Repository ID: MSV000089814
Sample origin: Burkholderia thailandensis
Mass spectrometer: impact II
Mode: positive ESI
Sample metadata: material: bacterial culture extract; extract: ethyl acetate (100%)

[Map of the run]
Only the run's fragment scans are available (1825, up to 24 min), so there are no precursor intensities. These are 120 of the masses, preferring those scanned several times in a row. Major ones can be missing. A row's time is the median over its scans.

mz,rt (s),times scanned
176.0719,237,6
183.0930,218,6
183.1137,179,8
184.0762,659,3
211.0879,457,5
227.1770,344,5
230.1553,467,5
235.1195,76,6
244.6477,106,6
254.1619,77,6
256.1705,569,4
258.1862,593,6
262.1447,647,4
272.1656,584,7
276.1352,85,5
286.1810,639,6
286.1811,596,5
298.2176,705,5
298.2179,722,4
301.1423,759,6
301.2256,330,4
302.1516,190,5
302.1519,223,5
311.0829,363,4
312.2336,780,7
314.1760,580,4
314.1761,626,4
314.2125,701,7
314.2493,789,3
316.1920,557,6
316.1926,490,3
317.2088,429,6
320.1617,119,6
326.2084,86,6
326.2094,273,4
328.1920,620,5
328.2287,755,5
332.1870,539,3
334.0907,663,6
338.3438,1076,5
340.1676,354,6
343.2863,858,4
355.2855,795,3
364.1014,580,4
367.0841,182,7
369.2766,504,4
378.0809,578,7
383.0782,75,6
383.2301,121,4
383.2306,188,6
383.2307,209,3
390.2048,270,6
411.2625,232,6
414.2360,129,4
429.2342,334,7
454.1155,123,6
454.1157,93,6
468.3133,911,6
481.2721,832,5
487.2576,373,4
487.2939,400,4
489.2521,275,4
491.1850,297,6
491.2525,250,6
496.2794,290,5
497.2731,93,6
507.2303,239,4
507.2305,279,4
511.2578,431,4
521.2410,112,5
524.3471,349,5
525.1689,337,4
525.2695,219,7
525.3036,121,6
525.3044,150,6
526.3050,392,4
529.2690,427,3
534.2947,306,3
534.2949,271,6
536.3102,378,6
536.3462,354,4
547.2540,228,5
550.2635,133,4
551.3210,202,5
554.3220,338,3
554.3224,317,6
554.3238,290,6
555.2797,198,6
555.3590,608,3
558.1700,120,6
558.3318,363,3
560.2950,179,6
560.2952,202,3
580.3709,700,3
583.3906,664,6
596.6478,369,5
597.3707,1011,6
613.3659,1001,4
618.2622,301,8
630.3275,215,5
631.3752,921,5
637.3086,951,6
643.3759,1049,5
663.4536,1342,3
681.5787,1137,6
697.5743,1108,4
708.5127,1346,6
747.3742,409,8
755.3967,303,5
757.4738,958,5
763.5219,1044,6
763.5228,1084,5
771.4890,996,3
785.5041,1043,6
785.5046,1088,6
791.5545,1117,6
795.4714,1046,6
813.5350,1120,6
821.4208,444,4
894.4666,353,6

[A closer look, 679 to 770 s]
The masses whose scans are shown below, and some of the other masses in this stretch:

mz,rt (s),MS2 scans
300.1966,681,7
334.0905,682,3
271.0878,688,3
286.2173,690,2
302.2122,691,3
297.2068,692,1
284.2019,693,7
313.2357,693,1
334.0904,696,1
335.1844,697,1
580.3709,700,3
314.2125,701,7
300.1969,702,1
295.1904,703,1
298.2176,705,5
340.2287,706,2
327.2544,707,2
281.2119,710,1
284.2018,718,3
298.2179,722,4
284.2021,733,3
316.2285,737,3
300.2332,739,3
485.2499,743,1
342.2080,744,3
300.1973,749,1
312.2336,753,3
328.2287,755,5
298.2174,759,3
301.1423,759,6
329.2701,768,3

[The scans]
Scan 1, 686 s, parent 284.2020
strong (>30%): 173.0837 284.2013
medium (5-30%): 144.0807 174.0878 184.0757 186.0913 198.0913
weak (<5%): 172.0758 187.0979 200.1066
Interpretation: Tentatively 3-methyl-2-[(E)-non-2-enyl]-1H-quinolin-4-one, CCCCCCC=CCc1[nH]c2ccccc2c(=O)c1C (C19H25NO, [M+H]+). Likely class: Quinolines and derivatives.
Peaks:
  284.2013 C19H26NO+ precursor
  200.1066 C13H14NO+ loss of C6H12
  198.0913 C13H12NO+ loss of C6H14
  186.0913 C12H12NO+ loss of C7H14
  184.0757 C12H10NO+ loss of C7H16
  172.0758 C11H10NO+ loss of C8H16
  144.0807 C10H10N+ loss of C9H16O
Structure candidates for C19H25NO [M+H]+, most likely first:
  3-methyl-2-[(E)-non-2-enyl]-1H-quinolin-4-one, CCCCCCC=CCc1[nH]c2ccccc2c(=O)c1C, p=62%
  2-methyl-3-[(Z)-non-2-enyl]-1H-quinolin-4-one, CCCCCCC=CCc1c(C)[nH]c2ccccc2c1=O, p=6%
  not listed, p=32%

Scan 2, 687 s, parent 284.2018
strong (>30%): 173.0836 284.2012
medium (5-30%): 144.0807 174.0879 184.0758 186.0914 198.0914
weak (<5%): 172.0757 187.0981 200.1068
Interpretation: Tentatively 3-methyl-2-[(E)-non-2-enyl]-1H-quinolin-4-one, CCCCCCC=CCc1[nH]c2ccccc2c(=O)c1C (C19H25NO, [M+H]+). Likely class: Quinolines and derivatives.
Peaks:
  284.2012 C19H26NO+ precursor
  200.1068 C13H14NO+ loss of C6H12
  198.0914 C13H12NO+ loss of C6H14
  186.0914 C12H12NO+ loss of C7H14
  184.0758 C12H10NO+ loss of C7H16
  172.0757 C11H10NO+ loss of C8H16
  144.0807 C10H10N+ loss of C9H16O
Structure candidates for C19H25NO [M+H]+, most likely first:
  3-methyl-2-[(E)-non-2-enyl]-1H-quinolin-4-one, CCCCCCC=CCc1[nH]c2ccccc2c(=O)c1C, p=62%
  2-methyl-3-[(Z)-non-2-enyl]-1H-quinolin-4-one, CCCCCCC=CCc1c(C)[nH]c2ccccc2c1=O, p=6%
  not listed, p=32%

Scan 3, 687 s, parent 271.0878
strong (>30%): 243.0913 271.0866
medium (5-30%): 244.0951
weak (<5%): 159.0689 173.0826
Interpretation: Ion formula probably C18H11N2O+.
Peaks:
  271.0866 C18H11N2O+ precursor
  243.0913 C17H11N2+ loss of CO
Structure candidates for C18H11N2O [M]+, most likely first:
  Fascaplysin, O=C1c2ccccc2-[n+]2ccc3c([nH]c4ccccc43)c21, p=24%
  not listed, p=76%

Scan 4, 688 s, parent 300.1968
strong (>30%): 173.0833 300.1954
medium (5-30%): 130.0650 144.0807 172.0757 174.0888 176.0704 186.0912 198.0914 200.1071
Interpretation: Tentatively 1-hydroxy-3-methyl-2-[(E)-non-2-enyl]quinolin-4-one, CCCCCCC=CCc1c(C)c(=O)c2ccccc2n1O (C19H25NO2, [M+H]+). Likely class: Quinolines and derivatives.
Peaks:
  300.1954 C19H26NO2+ precursor
  200.1071 C13H14NO+ loss of C6H12O
  198.0914 C13H12NO+ loss of C6H14O
  186.0912 C12H12NO+ loss of C7H14O
  176.0704 C10H10NO2+ loss of C9H16
  172.0757 C11H10NO+ loss of C8H16O
  144.0807 C10H10N+ loss of C9H16O2
  130.0650 C9H8N+ loss of C10H18O2
Structure candidates for C19H25NO2 [M+H]+, most likely first:
  1-hydroxy-3-methyl-2-[(E)-non-2-enyl]quinolin-4-one, CCCCCCC=CCc1c(C)c(=O)c2ccccc2n1O, p=58%
  not listed, p=42%

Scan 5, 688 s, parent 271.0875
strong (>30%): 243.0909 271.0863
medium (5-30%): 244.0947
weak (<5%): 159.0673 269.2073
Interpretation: Ion formula probably C18H11N2O+.
Peaks:
  271.0863 C18H11N2O+ precursor
  243.0909 C17H11N2+ loss of CO
Structure candidates for C18H10N2O [M+H]+, most likely first:
  indolo[2,3-b]carbazol-6-ol, Oc1c2c(cc3c1=Nc1ccccc1-3)=c1ccccc1=N2, p=11%
  O=c1c2ccccc2c2nccc3c4ccccc4n1c32, p=5%
  Oc1cccc2c1-c1c3c(ccc1=N2)=c1ccccc1=N3 (in silico), p=3%
  not listed, p=81%

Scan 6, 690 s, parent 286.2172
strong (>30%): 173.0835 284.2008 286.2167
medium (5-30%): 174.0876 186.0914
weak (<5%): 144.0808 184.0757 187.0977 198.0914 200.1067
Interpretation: Likely HMNQ, CCCCCCCCCc1[nH]c2ccccc2c(=O)c1C (C19H27NO, [M+H]+).

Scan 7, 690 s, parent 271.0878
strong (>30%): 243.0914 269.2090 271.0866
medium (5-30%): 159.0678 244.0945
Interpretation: Ion formula probably C18H11N2O+.
Peaks:
  271.0866 C18H11N2O+ precursor
  243.0914 C17H11N2+ loss of CO
Structure candidates for C18H10N2O [M+H]+, most likely first:
  indolo[2,3-b]carbazol-6-ol, Oc1c2c(cc3c1=Nc1ccccc1-3)=c1ccccc1=N2, p=11%
  O=c1c2ccccc2c2nccc3c4ccccc4n1c32, p=5%
  Oc1cccc2c1-c1c3c(ccc1=N2)=c1ccccc1=N3 (in silico), p=3%
  not listed, p=81%

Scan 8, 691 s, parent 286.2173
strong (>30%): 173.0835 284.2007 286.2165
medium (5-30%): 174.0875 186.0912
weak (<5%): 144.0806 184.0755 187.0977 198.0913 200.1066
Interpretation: Likely HMNQ, CCCCCCCCCc1[nH]c2ccccc2c(=O)c1C (C19H27NO, [M+H]+).

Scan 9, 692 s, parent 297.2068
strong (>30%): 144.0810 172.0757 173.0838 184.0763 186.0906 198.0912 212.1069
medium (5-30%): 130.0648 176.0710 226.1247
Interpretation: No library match. Ranked ion formulas (unconfirmed): C18H25N4+ 0.43. Low-mass fragments fit 144.0810 C10H10N+.

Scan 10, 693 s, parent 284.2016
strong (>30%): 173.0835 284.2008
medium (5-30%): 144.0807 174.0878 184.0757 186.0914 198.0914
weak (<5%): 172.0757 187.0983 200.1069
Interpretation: Tentatively 3-methyl-2-[(E)-non-2-enyl]-1H-quinolin-4-one, CCCCCCC=CCc1[nH]c2ccccc2c(=O)c1C (C19H25NO, [M+H]+). Likely class: Quinolines and derivatives.
Peaks:
  284.2008 C19H26NO+ precursor
  200.1069 C13H14NO+ loss of C6H12
  198.0914 C13H12NO+ loss of C6H14
  186.0914 C12H12NO+ loss of C7H14
  184.0757 C12H10NO+ loss of C7H16
  172.0757 C11H10NO+ loss of C8H16
  144.0807 C10H10N+ loss of C9H16O
Structure candidates for C19H25NO [M+H]+, most likely first:
  3-methyl-2-[(E)-non-2-enyl]-1H-quinolin-4-one, CCCCCCC=CCc1[nH]c2ccccc2c(=O)c1C, p=62%
  2-methyl-3-[(Z)-non-2-enyl]-1H-quinolin-4-one, CCCCCCC=CCc1c(C)[nH]c2ccccc2c1=O, p=6%
  not listed, p=32%

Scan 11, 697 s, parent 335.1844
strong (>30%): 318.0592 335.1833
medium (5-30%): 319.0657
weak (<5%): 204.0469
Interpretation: Ion formula probably C17H28NaO5+. This ion alone may not settle the call.

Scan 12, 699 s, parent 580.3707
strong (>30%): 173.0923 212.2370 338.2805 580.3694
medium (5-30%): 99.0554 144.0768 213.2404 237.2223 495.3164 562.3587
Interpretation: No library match. Ranked ion formulas (unconfirmed): C27H51N5NaO7+ 0.14. Precursor loses H2O to 562.3587. Low-mass fragments fit 99.0554 C4H7N2O+.

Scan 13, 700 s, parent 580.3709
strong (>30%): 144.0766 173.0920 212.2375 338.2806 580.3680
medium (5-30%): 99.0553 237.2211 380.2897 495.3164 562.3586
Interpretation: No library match. Ranked ion formulas (unconfirmed): C29H50N5O7+ 0.10. Precursor loses H2O to 562.3586. Low-mass fragments fit 99.0553 C4H7N2O+.

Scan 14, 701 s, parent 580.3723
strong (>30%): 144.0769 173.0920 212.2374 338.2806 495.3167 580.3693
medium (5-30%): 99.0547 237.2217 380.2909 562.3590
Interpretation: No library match. No confident formula. Precursor loses H2O to 562.3590.

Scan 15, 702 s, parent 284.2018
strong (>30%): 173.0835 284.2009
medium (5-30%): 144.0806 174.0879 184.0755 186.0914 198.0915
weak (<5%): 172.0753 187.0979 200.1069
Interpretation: Tentatively 3-methyl-2-[(E)-non-2-enyl]-1H-quinolin-4-one, CCCCCCC=CCc1[nH]c2ccccc2c(=O)c1C (C19H25NO, [M+H]+). Likely class: Quinolines and derivatives.
Peaks:
  284.2009 C19H26NO+ precursor
  200.1069 C13H14NO+ loss of C6H12
  198.0915 C13H12NO+ loss of C6H14
  186.0914 C12H12NO+ loss of C7H14
  184.0755 C12H10NO+ loss of C7H16
  172.0753 C11H10NO+ loss of C8H16
  144.0806 C10H10N+ loss of C9H16O
Structure candidates for C19H25NO [M+H]+, most likely first:
  3-methyl-2-[(E)-non-2-enyl]-1H-quinolin-4-one, CCCCCCC=CCc1[nH]c2ccccc2c(=O)c1C, p=62%
  2-methyl-3-[(Z)-non-2-enyl]-1H-quinolin-4-one, CCCCCCC=CCc1c(C)[nH]c2ccccc2c1=O, p=6%
  not listed, p=32%

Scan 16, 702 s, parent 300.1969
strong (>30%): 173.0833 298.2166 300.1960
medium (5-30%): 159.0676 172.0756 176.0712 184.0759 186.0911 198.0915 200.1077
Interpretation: Ion C19H26NO2+, likely [M+H]+ of C19H25NO2; structure open. Likely class: Quinolines and derivatives.
Peaks:
  300.1960 C19H26NO2+ precursor
  200.1077 C13H14NO+ loss of C6H12O
  198.0915 C13H12NO+ loss of C6H14O
  186.0911 C12H12NO+ loss of C7H14O
  184.0759 C12H10NO+ loss of C7H16O
  176.0712 C10H10NO2+ loss of C9H16
  172.0756 C11H10NO+ loss of C8H16O
Structure candidates for C19H25NO2 [M+H]+, most likely first:
  1-hydroxy-3-methyl-2-[(E)-non-2-enyl]quinolin-4-one, CCCCCCC=CCc1c(C)c(=O)c2ccccc2n1O, p=30%
  not listed, p=70%

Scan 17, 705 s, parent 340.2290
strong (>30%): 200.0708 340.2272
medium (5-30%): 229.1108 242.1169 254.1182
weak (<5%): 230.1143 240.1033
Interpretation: Ion C22H30NO2+, likely [M+H]+ of C22H29NO2; structure open.
Peaks:
  340.2272 C22H30NO2+ precursor
  254.1182 C16H16NO2+ loss of C6H14
  242.1169 C15H16NO2+ loss of C7H14
  240.1033 C15H14NO2+ loss of C7H16
  200.0708 C12H10NO2+ loss of C10H20

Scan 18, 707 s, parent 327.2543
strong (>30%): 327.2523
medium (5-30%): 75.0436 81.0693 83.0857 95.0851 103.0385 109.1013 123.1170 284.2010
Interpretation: Ion formula probably C19H35O4+.
Peaks:
  327.2523 C19H35O4+ precursor
  123.1170 C9H15+
  109.1013 C8H13+
  103.0385 C4H7O3+
  95.0851 C7H11+
  83.0857 C6H11+
  81.0693 C6H9+
  75.0436 C3H7O2+

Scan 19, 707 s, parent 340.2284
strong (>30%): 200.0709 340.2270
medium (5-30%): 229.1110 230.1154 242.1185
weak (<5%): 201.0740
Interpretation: Ion C22H30NO2+, likely [M+H]+ of C22H29NO2; structure open.
Peaks:
  340.2270 C22H30NO2+ precursor
  242.1185 C15H16NO2+ loss of C7H14
  200.0709 C12H10NO2+ loss of C10H20

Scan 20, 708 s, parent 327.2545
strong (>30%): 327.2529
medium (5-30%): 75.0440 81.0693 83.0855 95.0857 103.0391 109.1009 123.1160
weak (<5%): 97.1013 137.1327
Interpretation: Ion C19H35O4+, likely [M+H]+ of C19H34O4; structure open.
Peaks:
  327.2529 C19H35O4+ precursor
  137.1327 C10H17+ loss of C9H18O4
  123.1160 C9H15+
  109.1009 C8H13+
  103.0391 C4H7O3+
  97.1013 C7H13+
  95.0857 C7H11+
  83.0855 C6H11+
  81.0693 C6H9+
  75.0440 C3H7O2+

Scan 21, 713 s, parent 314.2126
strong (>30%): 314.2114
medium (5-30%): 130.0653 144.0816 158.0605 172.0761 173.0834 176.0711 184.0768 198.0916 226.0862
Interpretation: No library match. Ranked ion formulas (unconfirmed): C20H28NO2+ 0.74. If right, neutral C20H27NO2, [M+H]+. Under C20H28NO2+: peaks explained: 198.0916 C13H12NO+, 184.0768 C12H10NO+, 176.0711 C10H10NO2+, 172.0761 C11H10NO+, 158.0605 C10H8NO+, 144.0816 C10H10N+, 130.0653 C9H8N+.

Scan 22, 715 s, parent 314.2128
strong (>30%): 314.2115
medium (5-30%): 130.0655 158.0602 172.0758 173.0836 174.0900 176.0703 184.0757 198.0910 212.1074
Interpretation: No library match. Ranked ion formulas (unconfirmed): C20H28NO2+ 0.68. If right, neutral C20H27NO2, [M+H]+. Under C20H28NO2+: peaks explained: 212.1074 C14H14NO+, 198.0910 C13H12NO+, 184.0757 C12H10NO+, 176.0703 C10H10NO2+, 172.0758 C11H10NO+, 158.0602 C10H8NO+, 130.0655 C9H8N+.

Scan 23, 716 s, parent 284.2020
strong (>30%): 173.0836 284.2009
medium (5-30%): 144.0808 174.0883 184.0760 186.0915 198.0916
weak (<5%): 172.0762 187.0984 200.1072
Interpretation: Tentatively 3-methyl-2-[(E)-non-2-enyl]-1H-quinolin-4-one, CCCCCCC=CCc1[nH]c2ccccc2c(=O)c1C (C19H25NO, [M+H]+). Likely class: Quinolines and derivatives.
Peaks:
  284.2009 C19H26NO+ precursor
  200.1072 C13H14NO+ loss of C6H12
  198.0916 C13H12NO+ loss of C6H14
  186.0915 C12H12NO+ loss of C7H14
  184.0760 C12H10NO+ loss of C7H16
  172.0762 C11H10NO+ loss of C8H16
  144.0808 C10H10N+ loss of C9H16O
Structure candidates for C19H25NO [M+H]+, most likely first:
  3-methyl-2-[(E)-non-2-enyl]-1H-quinolin-4-one, CCCCCCC=CCc1[nH]c2ccccc2c(=O)c1C, p=62%
  2-methyl-3-[(Z)-non-2-enyl]-1H-quinolin-4-one, CCCCCCC=CCc1c(C)[nH]c2ccccc2c1=O, p=6%
  not listed, p=32%

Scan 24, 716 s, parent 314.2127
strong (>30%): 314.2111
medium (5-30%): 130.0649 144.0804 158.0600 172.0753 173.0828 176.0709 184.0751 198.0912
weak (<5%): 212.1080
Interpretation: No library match. Ranked ion formulas (unconfirmed): C20H28NO2+ 0.80. If right, neutral C20H27NO2, [M+H]+. Under C20H28NO2+: fragment formulas: 212.1080 C14H14NO+, 198.0912 C13H12NO+, 184.0751 C12H10NO+, 176.0709 C10H10NO2+, 172.0753 C11H10NO+, 158.0600 C10H8NO+, 144.0804 C10H10N+, 130.0649 C9H8N+.

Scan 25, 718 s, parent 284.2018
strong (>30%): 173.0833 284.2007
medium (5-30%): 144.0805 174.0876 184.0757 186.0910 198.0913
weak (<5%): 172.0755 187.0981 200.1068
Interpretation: Tentatively 3-methyl-2-[(E)-non-2-enyl]-1H-quinolin-4-one, CCCCCCC=CCc1[nH]c2ccccc2c(=O)c1C (C19H25NO, [M+H]+). Likely class: Quinolines and derivatives.
Peaks:
  284.2007 C19H26NO+ precursor
  200.1068 C13H14NO+ loss of C6H12
  198.0913 C13H12NO+ loss of C6H14
  186.0910 C12H12NO+ loss of C7H14
  184.0757 C12H10NO+ loss of C7H16
  172.0755 C11H10NO+ loss of C8H16
  144.0805 C10H10N+ loss of C9H16O
Structure candidates for C19H25NO [M+H]+, most likely first:
  3-methyl-2-[(E)-non-2-enyl]-1H-quinolin-4-one, CCCCCCC=CCc1[nH]c2ccccc2c(=O)c1C, p=62%
  2-methyl-3-[(Z)-non-2-enyl]-1H-quinolin-4-one, CCCCCCC=CCc1c(C)[nH]c2ccccc2c1=O, p=6%
  not listed, p=32%

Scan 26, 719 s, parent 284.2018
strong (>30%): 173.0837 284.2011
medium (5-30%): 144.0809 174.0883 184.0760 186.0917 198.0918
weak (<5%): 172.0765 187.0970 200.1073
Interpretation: Tentatively 3-methyl-2-[(E)-non-2-enyl]-1H-quinolin-4-one, CCCCCCC=CCc1[nH]c2ccccc2c(=O)c1C (C19H25NO, [M+H]+). Likely class: Quinolines and derivatives.
Peaks:
  284.2011 C19H26NO+ precursor
  200.1073 C13H14NO+ loss of C6H12
  198.0918 C13H12NO+ loss of C6H14
  186.0917 C12H12NO+ loss of C7H14
  184.0760 C12H10NO+ loss of C7H16
  172.0765 C11H10NO+ loss of C8H16
  144.0809 C10H10N+ loss of C9H16O
Structure candidates for C19H25NO [M+H]+, most likely first:
  3-methyl-2-[(E)-non-2-enyl]-1H-quinolin-4-one, CCCCCCC=CCc1[nH]c2ccccc2c(=O)c1C, p=62%
  2-methyl-3-[(Z)-non-2-enyl]-1H-quinolin-4-one, CCCCCCC=CCc1c(C)[nH]c2ccccc2c1=O, p=6%
  not listed, p=32%

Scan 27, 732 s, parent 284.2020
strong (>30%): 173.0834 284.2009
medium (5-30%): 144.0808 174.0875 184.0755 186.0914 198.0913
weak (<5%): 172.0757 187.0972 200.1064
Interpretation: Tentatively 3-methyl-2-[(E)-non-2-enyl]-1H-quinolin-4-one, CCCCCCC=CCc1[nH]c2ccccc2c(=O)c1C (C19H25NO, [M+H]+). Likely class: Quinolines and derivatives.
Peaks:
  284.2009 C19H26NO+ precursor
  200.1064 C13H14NO+ loss of C6H12
  198.0913 C13H12NO+ loss of C6H14
  186.0914 C12H12NO+ loss of C7H14
  184.0755 C12H10NO+ loss of C7H16
  172.0757 C11H10NO+ loss of C8H16
  144.0808 C10H10N+ loss of C9H16O
Structure candidates for C19H25NO [M+H]+, most likely first:
  3-methyl-2-[(E)-non-2-enyl]-1H-quinolin-4-one, CCCCCCC=CCc1[nH]c2ccccc2c(=O)c1C, p=62%
  2-methyl-3-[(Z)-non-2-enyl]-1H-quinolin-4-one, CCCCCCC=CCc1c(C)[nH]c2ccccc2c1=O, p=6%
  not listed, p=32%

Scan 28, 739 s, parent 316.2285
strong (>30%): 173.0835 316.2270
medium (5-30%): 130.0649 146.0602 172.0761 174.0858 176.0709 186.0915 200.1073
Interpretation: Level 3: related to the [M+H]+ ion of 1-methyl-2-undecylquinolin-4-one, CCCCCCCCCCCc1cc(=O)c2ccccc2n1C, with +O -CH2 (+1.9793 Da). So [M+H]+ of C20H29NO2. The formula is firmer than the structure.
Peaks:
  316.2270 C20H30NO2+ precursor
  200.1073 C13H14NO+ loss of C7H16O
  186.0915 C12H12NO+ loss of C8H18O
  176.0709 C10H10NO2+ loss of C10H20
  172.0761 C11H10NO+ loss of C9H20O
  146.0602 C9H8NO+ loss of C11H22O
  130.0649 C9H8N+ loss of C11H22O2

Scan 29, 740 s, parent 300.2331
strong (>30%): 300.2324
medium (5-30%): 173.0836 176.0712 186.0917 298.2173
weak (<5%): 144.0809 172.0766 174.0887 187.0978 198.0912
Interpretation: Ion C20H30NO+, likely [M+H]+ of C20H29NO; structure open. Likely class: Quinolines and derivatives.
Peaks:
  300.2324 C20H30NO+ precursor
  186.0917 C12H12NO+ loss of C8H18
  172.0766 C11H10NO+ loss of C9H20
  144.0809 C10H10N+ loss of C10H20O
Structure candidates for C20H29NO [M+H]+, most likely first:
  2-decyl-3-methyl-1H-quinolin-4-one, CCCCCCCCCCc1[nH]c2ccccc2c(=O)c1C (in silico), p=19%
  2-Undecyl-4(1H)-quinolinone, CCCCCCCCCCCc1cc(=O)c2ccccc2[nH]1, p=4%
  CCCCCCCCCCc1cc(OC)c2ccccc2n1, p=4%
  2-(6,7-dimethyloctyl)-3-methyl-1H-quinolin-4-one, Cc1c(CCCCCC(C)C(C)C)[nH]c2ccccc2c1=O, p=4%
  1-methyl-2-n-decylquinolin-4(1h)-one, CCCCCCCCCCc1cc(=O)c2ccccc2n1C, p=3%
  not listed, p=66%

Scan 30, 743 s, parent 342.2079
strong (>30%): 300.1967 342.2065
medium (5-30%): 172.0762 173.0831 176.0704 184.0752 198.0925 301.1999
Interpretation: The ion is C21H28NO3+. Likely class: Quinolines and derivatives.
Peaks:
  342.2065 C21H28NO3+ precursor
  300.1967 C19H26NO2+ loss of C2H2O
  198.0925 C13H12NO+ loss of C8H16O2
  184.0752 C12H10NO+ loss of C9H18O2
  176.0704 C10H10NO2+ loss of C11H18O
  172.0762 C11H10NO+ loss of C10H18O2

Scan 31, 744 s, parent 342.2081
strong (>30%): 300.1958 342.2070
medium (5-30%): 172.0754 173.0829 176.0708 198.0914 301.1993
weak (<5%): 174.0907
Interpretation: The ion is C21H28NO3+. Likely class: Quinolines and derivatives.
Peaks:
  342.2070 C21H28NO3+ precursor
  300.1958 C19H26NO2+ loss of C2H2O
  198.0914 C13H12NO+ loss of C8H16O2
  176.0708 C10H10NO2+ loss of C11H18O
  174.0907 C11H12NO+ loss of C10H16O2
  172.0754 C11H10NO+ loss of C10H18O2

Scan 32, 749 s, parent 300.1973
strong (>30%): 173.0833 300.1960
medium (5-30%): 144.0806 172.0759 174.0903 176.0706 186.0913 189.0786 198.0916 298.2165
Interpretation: The ion is C19H26NO2+. Likely class: Quinolines and derivatives.
Peaks:
  300.1960 C19H26NO2+ precursor
  198.0916 C13H12NO+ loss of C6H14O
  186.0913 C12H12NO+ loss of C7H14O
  176.0706 C10H10NO2+ loss of C9H16
  174.0903 C11H12NO+ loss of C8H14O
  172.0759 C11H10NO+ loss of C8H16O
  144.0806 C10H10N+ loss of C9H16O2

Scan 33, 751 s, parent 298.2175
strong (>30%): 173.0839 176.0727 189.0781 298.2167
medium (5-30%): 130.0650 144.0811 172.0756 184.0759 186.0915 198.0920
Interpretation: Ion C20H28NO+, likely [M+H]+ of C20H27NO; structure open. Likely class: Quinolines and derivatives.
Peaks:
  298.2167 C20H28NO+ precursor
  198.0920 C13H12NO+ loss of C7H16
  186.0915 C12H12NO+ loss of C8H16
  184.0759 C12H10NO+ loss of C8H18
  172.0756 C11H10NO+ loss of C9H18
  144.0811 C10H10N+ loss of C10H18O
  130.0650 C9H8N+ loss of C11H20O
Structure candidates for C20H27NO [M+H]+, most likely first:
  3-ethyl-2-non-1-enyl-1H-quinolin-4-one, CCCCCCCC=Cc1[nH]c2ccccc2c(=O)c1CC, p=11%
  1,3-dimethyl-2-[(E)-non-2-enyl]quinolin-4-one, CCCCCCC=CCc1c(C)c(=O)c2ccccc2n1C, p=7%
  2-dec-2-enyl-3-methyl-1H-quinolin-4-one, CCCCCCCC=CCc1[nH]c2ccccc2c(=O)c1C (in silico), p=6%
  2-[(E)-dec-1-enyl]-1-methylquinolin-4-one, CCCCCCCCC=Cc1cc(=O)c2ccccc2n1C, p=4%
  not listed, p=72%

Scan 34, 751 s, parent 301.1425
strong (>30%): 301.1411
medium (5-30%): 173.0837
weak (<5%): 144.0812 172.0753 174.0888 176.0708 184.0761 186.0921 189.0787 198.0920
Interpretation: Reads as calcium adduct ion (CaC10H26N2O4Na+).

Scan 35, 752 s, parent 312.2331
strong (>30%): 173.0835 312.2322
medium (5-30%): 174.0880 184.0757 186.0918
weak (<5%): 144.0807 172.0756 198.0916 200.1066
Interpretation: Level 2: C21H29NO | [M+H]+ | c1ccc2c(=O)c(C)c(CC=CCCCCCCCC)[nH]c2c1 Branching and double-bond position are not determined by this spectrum.
Peaks:
  312.2322 C21H30NO+ precursor
  200.1066 C13H14NO+ loss of C8H16
  198.0916 C13H12NO+ loss of C8H18
  186.0918 C12H12NO+ loss of C9H18
  184.0757 C12H10NO+ loss of C9H20
  172.0756 C11H10NO+ loss of C10H20
  144.0807 C10H10N+ loss of C11H20O

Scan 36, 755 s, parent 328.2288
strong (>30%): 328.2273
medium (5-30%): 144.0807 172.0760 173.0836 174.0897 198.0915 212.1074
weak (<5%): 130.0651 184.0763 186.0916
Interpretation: Formula only (level 4): C21H29NO2, [M+H]+.
Peaks:
  328.2273 C21H30NO2+ precursor
  212.1074 C14H14NO+ loss of C7H16O
  198.0915 C13H12NO+ loss of C8H18O
  186.0916 C12H12NO+ loss of C9H18O
  184.0763 C12H10NO+ loss of C9H20O
  172.0760 C11H10NO+ loss of C10H20O
  144.0807 C10H10N+ loss of C11H20O2
  130.0651 C9H8N+ loss of C12H22O2

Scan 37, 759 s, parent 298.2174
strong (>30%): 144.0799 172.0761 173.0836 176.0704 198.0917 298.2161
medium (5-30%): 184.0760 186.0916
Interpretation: Ion C20H28NO+, likely [M+H]+ of C20H27NO; structure open. Likely class: Quinolines and derivatives.
Peaks:
  298.2161 C20H28NO+ precursor
  198.0917 C13H12NO+ loss of C7H16
  186.0916 C12H12NO+ loss of C8H16
  184.0760 C12H10NO+ loss of C8H18
  172.0761 C11H10NO+ loss of C9H18
  144.0799 C10H10N+ loss of C10H18O
Structure candidates for C20H27NO [M+H]+, most likely first:
  2-dec-2-enyl-3-methyl-1H-quinolin-4-one, CCCCCCCC=CCc1[nH]c2ccccc2c(=O)c1C (in silico), p=8%
  3-ethyl-2-non-2-enyl-1H-quinolin-4-one, CCCCCCC=CCc1[nH]c2ccccc2c(=O)c1CC, p=7%
  1,3-dimethyl-2-[(E)-non-2-enyl]quinolin-4-one, CCCCCCC=CCc1c(C)c(=O)c2ccccc2n1C, p=4%
  not listed, p=81%

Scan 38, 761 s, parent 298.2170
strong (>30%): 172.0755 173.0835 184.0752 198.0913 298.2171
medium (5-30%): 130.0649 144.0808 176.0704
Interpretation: Ion C20H28NO+; neutral C20H27NO, RDBE 8; structure open.
Peaks:
  298.2171 C20H28NO+ precursor
  198.0913 C13H12NO+ loss of C7H16
  184.0752 C12H10NO+ loss of C8H18
  172.0755 C11H10NO+ loss of C9H18
  144.0808 C10H10N+ loss of C10H18O
  130.0649 C9H8N+ loss of C11H20O

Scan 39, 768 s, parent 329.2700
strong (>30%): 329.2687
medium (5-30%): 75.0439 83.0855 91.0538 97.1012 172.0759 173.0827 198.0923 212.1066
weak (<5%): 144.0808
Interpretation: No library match. No confident formula. Low-mass fragments fit 144.0808 C10H10N+, 97.1012 C7H13+, 83.0855 C6H11+, 75.0439 C3H7O2+.

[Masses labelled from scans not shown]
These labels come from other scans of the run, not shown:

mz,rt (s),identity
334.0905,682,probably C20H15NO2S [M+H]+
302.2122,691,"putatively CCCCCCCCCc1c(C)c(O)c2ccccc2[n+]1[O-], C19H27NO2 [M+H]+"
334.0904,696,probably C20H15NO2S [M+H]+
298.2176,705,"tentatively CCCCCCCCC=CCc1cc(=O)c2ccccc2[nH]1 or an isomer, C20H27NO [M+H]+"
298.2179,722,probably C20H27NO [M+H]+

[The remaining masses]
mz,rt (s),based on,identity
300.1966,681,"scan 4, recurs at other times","tentatively 1-hydroxy-3-methyl-2-[(E)-non-2-enyl]quinolin-4-one, C19H25NO2 [M+H]+ (perhaps background, or a peak's tail)"
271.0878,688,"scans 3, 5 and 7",tentatively C18H11N2O+
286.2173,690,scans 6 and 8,"likely HMNQ, C19H27NO [M+H]+"
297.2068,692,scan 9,unlabelled
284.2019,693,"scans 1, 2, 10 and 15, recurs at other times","tentatively 3-methyl-2-[(E)-non-2-enyl]-1H-quinolin-4-one, C19H25NO [M+H]+ (perhaps background, or a peak's tail)"
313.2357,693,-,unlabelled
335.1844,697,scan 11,tentatively C17H28NaO5+
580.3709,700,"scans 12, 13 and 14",unlabelled
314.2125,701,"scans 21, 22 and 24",unlabelled
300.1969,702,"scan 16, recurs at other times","probably C19H25NO2 [M+H]+ (perhaps background, or a peak's tail)"
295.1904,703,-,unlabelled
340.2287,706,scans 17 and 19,probably C22H29NO2 [M+H]+
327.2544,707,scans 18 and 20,probably C19H34O4 [M+H]+
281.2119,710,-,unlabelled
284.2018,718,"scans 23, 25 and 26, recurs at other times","tentatively 3-methyl-2-[(E)-non-2-enyl]-1H-quinolin-4-one, C19H25NO [M+H]+ (perhaps background, or a peak's tail)"
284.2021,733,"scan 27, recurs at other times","tentatively 3-methyl-2-[(E)-non-2-enyl]-1H-quinolin-4-one, C19H25NO [M+H]+ (perhaps background, or a peak's tail)"
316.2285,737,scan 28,probably C20H29NO2 [M+H]+
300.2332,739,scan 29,probably C20H29NO [M+H]+
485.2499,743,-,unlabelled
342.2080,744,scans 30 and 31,C21H28NO3+
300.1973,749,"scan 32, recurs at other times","C19H26NO2+ (perhaps background, or a peak's tail)"
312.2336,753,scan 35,"putatively CCCCCCCCC=CCc1[nH]c2ccccc2c(=O)c1C or an isomer, C21H29NO [M+H]+"
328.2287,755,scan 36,probably C21H29NO2 [M+H]+
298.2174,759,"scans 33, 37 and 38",probably C20H27NO [M+H]+
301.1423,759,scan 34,probably a calcium adduct ion
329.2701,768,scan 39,unlabelled